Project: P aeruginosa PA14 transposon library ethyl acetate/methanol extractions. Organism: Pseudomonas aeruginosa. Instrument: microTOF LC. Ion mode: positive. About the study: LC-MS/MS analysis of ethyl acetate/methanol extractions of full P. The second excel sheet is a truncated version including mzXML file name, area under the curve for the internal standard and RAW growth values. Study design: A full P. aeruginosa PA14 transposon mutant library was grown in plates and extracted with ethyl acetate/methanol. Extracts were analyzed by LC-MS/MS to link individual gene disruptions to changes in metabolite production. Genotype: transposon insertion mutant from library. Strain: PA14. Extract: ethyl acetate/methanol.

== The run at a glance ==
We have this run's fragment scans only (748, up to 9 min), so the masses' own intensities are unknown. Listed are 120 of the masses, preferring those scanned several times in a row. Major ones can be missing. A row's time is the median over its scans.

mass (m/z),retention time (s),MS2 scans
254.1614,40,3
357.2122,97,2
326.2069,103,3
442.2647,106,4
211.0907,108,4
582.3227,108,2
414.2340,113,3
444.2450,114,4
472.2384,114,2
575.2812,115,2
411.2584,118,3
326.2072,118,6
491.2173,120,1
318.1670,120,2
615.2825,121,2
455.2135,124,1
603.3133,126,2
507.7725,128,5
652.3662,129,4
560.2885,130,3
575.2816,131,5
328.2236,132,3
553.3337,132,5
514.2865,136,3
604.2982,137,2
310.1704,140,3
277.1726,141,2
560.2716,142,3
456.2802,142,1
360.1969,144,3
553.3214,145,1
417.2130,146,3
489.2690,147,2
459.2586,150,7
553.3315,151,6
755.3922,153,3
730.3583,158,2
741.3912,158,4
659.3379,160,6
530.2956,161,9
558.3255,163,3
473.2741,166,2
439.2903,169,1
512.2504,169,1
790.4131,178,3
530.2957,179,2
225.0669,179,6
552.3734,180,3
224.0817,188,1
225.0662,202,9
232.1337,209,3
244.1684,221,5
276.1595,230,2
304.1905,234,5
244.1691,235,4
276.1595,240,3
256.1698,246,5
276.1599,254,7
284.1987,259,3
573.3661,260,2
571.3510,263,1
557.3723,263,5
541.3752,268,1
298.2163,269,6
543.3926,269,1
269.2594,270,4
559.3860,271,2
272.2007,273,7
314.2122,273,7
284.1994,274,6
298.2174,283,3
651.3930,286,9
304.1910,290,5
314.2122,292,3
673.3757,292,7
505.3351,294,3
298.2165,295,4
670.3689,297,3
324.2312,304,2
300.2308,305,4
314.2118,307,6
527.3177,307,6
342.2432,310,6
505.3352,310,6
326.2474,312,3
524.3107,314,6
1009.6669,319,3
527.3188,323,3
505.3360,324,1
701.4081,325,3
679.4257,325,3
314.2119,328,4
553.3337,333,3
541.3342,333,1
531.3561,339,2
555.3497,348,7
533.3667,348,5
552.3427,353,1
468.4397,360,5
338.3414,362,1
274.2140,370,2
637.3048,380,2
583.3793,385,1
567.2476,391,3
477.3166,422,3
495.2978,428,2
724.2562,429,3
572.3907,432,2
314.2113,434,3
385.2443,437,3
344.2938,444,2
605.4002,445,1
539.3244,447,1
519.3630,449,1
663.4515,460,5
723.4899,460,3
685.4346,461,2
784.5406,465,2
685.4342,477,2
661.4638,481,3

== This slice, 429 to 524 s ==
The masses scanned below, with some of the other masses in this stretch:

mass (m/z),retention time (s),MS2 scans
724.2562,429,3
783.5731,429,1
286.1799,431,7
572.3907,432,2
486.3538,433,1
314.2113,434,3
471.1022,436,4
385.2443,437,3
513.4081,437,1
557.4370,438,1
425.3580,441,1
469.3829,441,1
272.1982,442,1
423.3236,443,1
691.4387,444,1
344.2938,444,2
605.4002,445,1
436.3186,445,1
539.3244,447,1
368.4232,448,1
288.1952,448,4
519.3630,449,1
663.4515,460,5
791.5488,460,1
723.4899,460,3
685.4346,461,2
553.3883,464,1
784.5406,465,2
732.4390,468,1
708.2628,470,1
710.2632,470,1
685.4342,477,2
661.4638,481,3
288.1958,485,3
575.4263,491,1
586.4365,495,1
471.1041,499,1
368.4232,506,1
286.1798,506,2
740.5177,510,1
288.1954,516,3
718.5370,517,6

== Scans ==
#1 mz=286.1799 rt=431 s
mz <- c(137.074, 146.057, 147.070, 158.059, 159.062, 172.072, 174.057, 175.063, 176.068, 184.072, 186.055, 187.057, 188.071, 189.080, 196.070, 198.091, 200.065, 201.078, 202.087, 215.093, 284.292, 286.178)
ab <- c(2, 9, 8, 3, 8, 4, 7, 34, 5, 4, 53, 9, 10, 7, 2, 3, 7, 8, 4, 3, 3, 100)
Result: Probably not a sample metabolite as such: calcium adduct ion, CaC15H29NNa+. Confidence 0.79.

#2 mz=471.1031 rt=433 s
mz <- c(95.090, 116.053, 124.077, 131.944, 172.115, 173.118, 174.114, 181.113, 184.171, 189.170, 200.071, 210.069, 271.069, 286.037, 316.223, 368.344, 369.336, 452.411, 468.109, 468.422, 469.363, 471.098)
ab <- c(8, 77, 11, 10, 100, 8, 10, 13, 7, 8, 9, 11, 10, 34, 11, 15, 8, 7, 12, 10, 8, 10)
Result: Best ion formula, uncertain: C26H16N4NaO4+. Another ion of the same compound would help confirm this.

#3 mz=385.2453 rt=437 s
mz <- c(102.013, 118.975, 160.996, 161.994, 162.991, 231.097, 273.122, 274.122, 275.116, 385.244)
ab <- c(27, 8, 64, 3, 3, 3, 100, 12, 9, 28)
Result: C19H37N4S2+; most likely C19H36N4S2 as [M+H]+. No structure assigned. Confidence 0.83.
Peaks:
  m/z 385.244 C19H37N4S2+ (precursor)
  m/z 273.122 C11H21N4S2+
  m/z 118.975 C2H3N2S2+
Possible structures for C19H36N4S2 [M+H]+ (probability):
  4,6-bis(octylsulfanyl)-1,3,5-triazin-2-amine, CCCCCCCCSc1nc(N)nc(SCCCCCCCC)n1 0.23
  6-(dioctylamino)-1H-1,3,5-triazine-2,4-dithione, CCCCCCCCN(CCCCCCCC)c1nc(=S)[nH]c(=S)[nH]1 0.09
  CCCCC(CC)CSc1nc(N)nc(SCC(CC)CCCC)n1 (in silico) 0.07
  6-[bis(2-ethylhexyl)amino]-1H-1,3,5-triazine-2,4-dithione, CCCCC(CC)CN(CC(CC)CCCC)c1nc(=S)[nH]c(=S)[nH]1 0.03
  something else 0.58

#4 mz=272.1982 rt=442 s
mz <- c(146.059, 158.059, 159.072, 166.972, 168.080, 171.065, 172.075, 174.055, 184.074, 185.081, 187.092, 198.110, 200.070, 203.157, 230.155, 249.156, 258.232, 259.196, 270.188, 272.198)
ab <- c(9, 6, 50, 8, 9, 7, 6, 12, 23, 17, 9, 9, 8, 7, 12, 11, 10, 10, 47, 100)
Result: Probably not a sample metabolite as such: magnesium adduct ion, MgC13H27N3Na+. A better scan would help confirm this. Confidence 0.68.

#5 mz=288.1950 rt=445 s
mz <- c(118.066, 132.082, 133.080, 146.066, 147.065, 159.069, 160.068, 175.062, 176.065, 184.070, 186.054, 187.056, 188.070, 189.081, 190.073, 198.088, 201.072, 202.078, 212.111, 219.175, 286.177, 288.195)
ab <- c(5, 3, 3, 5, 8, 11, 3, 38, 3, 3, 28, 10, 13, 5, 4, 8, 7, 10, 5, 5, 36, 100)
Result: Best ion formula, uncertain: C18H26NO2+. A better scan would help confirm this.

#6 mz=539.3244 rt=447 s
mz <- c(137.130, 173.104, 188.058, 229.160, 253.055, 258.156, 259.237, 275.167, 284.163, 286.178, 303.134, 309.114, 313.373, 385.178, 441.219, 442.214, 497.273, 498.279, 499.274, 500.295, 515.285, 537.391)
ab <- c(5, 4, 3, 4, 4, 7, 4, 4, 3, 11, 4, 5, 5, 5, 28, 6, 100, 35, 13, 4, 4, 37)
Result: Best ion formula, uncertain: C31H49NaO4P+. Another ion of the same compound would help confirm this. Confidence 0.53.
Peaks:
  m/z 497.273 C28H43NaO4P+ loss of C3H6
  m/z 441.219 C24H35NaO4P+ loss of C7H14
  m/z 229.160 C16H21O+

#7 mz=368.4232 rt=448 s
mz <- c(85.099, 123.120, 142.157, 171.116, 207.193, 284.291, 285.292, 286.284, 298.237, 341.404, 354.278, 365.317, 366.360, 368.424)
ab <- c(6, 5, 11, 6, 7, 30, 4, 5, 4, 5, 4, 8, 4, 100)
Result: Best ion formula, uncertain: C25H54N+. A better scan would help confirm this.

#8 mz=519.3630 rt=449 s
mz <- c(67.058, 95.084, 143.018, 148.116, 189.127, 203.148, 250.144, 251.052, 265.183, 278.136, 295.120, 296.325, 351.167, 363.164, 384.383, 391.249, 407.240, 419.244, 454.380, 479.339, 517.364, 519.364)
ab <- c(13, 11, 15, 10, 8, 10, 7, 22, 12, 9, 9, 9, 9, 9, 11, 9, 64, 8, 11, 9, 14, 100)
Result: Best ion formula, uncertain: C29H52NaO6+. A better scan would help confirm this.

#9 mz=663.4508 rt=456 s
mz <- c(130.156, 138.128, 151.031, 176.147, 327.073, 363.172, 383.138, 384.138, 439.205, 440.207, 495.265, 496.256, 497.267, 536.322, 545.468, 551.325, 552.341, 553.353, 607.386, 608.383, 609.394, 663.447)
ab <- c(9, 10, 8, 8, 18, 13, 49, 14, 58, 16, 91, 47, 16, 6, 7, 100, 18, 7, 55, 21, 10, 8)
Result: C42H64O4P+; most likely C42H63O4P as [M+H]+. No structure assigned. A better scan would help confirm this. Confidence 0.74.
Peaks:
  m/z 663.447 C42H64O4P+ (precursor)
  m/z 607.386 C38H56O4P+ loss of C4H8
  m/z 551.325 C34H48O4P+
  m/z 545.468 C39H61O+
  m/z 495.265 C30H40O4P+
  m/z 439.205 C26H32O4P+
  m/z 383.138 C22H24O4P+
Possible structures for C42H63O4P [M+H]+ (probability):
  Tris(2,4-di-tert-butylphenyl)phosphate, CC(C)(C)c1ccc(OP(=O)(Oc2ccc(C(C)(C)C)cc2C(C)(C)C)Oc2ccc(C(C)(C)C)cc2C(C)(C)C)c(C(C)(C)C)c1 0.23
  tris(2,6-ditert-butylphenyl) phosphate, CC(C)(C)c1cccc(C(C)(C)C)c1OP(=O)(Oc1c(C(C)(C)C)cccc1C(C)(C)C)Oc1c(C(C)(C)C)cccc1C(C)(C)C 0.04
  tris(2,5-ditert-butylphenyl) phosphate, CC(C)(C)c1ccc(C(C)(C)C)c(OP(=O)(Oc2cc(C(C)(C)C)ccc2C(C)(C)C)Oc2cc(C(C)(C)C)ccc2C(C)(C)C)c1 0.04
  something else 0.69

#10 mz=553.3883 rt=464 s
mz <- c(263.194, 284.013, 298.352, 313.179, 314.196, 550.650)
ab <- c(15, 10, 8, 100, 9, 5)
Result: [M+Na]+ of C30H58O5S; probably CCCCCCCCCCCCOC(=O)CCSCCC(=O)OCCCCCCC(O)CCCCC or a near isomer. Confidence 0.80. Class: Carboxylic acids and derivatives. Another ion of the same compound would help confirm this.
Peaks:
  m/z 313.179 C15H30NaO3S+

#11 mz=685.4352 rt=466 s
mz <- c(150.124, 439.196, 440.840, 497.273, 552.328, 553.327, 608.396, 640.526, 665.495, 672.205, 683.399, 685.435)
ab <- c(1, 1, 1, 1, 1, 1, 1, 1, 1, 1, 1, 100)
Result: Elutes with scan 9, and the two masses fit one molecule, C42H63O4P, as [M+H]+ there and [M+Na]+ here. So this ion is probably C42H63NaO4P+.

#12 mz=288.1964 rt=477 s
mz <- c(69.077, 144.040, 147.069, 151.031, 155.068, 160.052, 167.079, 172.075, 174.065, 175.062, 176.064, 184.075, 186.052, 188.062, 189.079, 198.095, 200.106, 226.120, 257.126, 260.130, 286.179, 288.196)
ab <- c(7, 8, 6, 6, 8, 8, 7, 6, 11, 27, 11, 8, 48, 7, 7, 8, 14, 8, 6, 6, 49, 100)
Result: Best ion formula, uncertain: C18H26NO2+.

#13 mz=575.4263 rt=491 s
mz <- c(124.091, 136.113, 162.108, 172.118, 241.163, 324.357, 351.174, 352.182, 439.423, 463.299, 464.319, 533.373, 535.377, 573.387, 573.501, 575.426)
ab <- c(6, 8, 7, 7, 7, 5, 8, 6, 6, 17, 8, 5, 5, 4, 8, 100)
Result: Best ion formula, uncertain: C33H60NaO6+. A better scan would help confirm this.

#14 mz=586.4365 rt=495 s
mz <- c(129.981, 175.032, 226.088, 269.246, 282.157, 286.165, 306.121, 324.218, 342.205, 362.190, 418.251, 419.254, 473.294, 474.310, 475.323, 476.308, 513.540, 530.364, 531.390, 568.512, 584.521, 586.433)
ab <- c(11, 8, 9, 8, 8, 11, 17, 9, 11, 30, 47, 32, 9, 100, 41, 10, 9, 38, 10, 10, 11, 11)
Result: C36H61NO3P+; most likely C36H60NO3P as [M+H]+. No structure assigned. A better scan would help confirm this. Confidence 0.70.
Peaks:
  m/z 586.433 C36H61NO3P+ (precursor)
  m/z 531.390 C33H56O3P+ loss of C3H5N
  m/z 474.310 C28H45NO3P+
  m/z 418.251 C24H37NO3P+
  m/z 362.190 C20H29NO3P+

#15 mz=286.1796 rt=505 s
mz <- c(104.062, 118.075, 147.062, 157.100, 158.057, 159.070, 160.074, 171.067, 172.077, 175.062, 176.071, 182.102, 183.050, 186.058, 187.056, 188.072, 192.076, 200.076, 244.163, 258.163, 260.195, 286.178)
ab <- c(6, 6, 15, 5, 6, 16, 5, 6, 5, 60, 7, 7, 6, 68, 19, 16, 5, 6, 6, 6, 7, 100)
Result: The ion is C18H24NO2+. A better scan would help confirm this.

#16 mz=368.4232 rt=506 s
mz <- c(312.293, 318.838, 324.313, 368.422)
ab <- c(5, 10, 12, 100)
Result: Best ion formula, uncertain: C25H54N+.

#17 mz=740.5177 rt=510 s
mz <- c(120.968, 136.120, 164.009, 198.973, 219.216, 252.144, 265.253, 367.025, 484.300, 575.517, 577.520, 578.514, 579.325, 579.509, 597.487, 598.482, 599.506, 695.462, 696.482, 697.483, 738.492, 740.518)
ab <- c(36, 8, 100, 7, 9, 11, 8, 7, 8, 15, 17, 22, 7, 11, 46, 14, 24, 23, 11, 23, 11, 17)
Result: Tentatively the lipid PE 34:1 (C39H76NO8P, [M+Na]+). Confidence 0.61.
Peaks:
  m/z 740.518 C39H76NNaO8P+ (precursor)
  m/z 697.483 C37H71NaO8P+ loss of C2H5N
  m/z 695.462 C37H69NaO8P+ loss of C2H7N
  m/z 599.506 C37H68NaO4+
  m/z 575.517 C34H72O4P+
  m/z 484.300 C22H47NO8P+
  m/z 120.968 C2H2O4P+

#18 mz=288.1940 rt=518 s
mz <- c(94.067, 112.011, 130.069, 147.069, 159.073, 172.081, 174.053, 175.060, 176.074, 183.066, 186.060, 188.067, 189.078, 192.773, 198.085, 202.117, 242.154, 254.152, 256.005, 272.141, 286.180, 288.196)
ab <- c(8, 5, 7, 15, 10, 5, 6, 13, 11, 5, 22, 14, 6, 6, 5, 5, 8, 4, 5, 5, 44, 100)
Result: Best ion formula, uncertain: C18H26NO2+.

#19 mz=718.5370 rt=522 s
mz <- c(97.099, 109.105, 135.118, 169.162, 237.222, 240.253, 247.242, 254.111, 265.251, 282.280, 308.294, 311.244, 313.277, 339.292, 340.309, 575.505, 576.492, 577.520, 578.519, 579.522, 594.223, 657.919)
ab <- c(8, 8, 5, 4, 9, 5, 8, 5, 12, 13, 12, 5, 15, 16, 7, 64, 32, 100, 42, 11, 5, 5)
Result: C39H77NO8P+; most likely C39H76NO8P as [M+H]+. No structure assigned. Confidence 0.97. Class: Glycerophospholipids.
Peaks:
  m/z 577.520 C37H69O4+
  m/z 575.505 C37H67O4+
  m/z 308.294 C20H38NO+
  m/z 282.280 C18H36NO+
  m/z 265.251 C18H33O+
  m/z 247.242 C18H31+
  m/z 237.222 C16H29O+
  m/z 135.118 C10H15+
  m/z 97.099 C7H13+

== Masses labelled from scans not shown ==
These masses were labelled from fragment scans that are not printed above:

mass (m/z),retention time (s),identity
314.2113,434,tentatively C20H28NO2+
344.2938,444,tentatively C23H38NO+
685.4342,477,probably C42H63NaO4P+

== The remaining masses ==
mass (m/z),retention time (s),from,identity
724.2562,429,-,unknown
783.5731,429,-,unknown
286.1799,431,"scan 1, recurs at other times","probably a calcium adduct ion (perhaps background, or a peak's tail)"
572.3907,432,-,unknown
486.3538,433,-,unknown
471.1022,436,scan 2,tentatively C26H16N4NaO4+
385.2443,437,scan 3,probably C19H36N4S2 [M+H]+
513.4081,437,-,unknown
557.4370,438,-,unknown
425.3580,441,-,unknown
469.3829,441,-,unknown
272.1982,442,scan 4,probably a magnesium adduct ion
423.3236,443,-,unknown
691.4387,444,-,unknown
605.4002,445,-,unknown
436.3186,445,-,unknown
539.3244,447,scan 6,tentatively C31H49NaO4P+
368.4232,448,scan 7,tentatively C25H54N+
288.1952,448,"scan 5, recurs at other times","tentatively C18H26NO2+ (perhaps background, or a peak's tail)"
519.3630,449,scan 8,tentatively C29H52NaO6+
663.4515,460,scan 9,probably C42H63O4P [M+H]+
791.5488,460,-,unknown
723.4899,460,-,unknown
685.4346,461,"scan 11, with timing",probably [M+Na]+ of the molecule that gives 663.4515 (C42H63O4P)
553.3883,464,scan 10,"likely CCCCCCCCCCCCOC(=O)CCSCCC(=O)OCCCCCCC(O)CCCCC or an isomer, C30H58O5S [M+Na]+, usually a lab contaminant"
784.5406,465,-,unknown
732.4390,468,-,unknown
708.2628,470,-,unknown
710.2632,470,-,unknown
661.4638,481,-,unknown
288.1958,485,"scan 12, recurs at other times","tentatively C18H26NO2+ (perhaps background, or a peak's tail)"
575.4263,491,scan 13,tentatively C33H60NaO6+
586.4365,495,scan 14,probably C36H60NO3P [M+H]+
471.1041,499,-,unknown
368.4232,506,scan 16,tentatively C25H54N+
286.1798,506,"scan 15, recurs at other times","probably C18H24NO2+ (perhaps background, or a peak's tail)"
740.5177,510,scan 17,"tentatively PE 34:1, C39H76NO8P [M+Na]+"
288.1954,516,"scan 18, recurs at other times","tentatively C18H26NO2+ (perhaps background, or a peak's tail)"
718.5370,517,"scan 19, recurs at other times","probably C39H76NO8P [M+H]+ (perhaps background, or a peak's tail)"

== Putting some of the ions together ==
- At 460 s, 2 masses probably come from one molecule, C42H63O4P: 663.4515 [M+H]+ and 685.4346 [M+Na]+.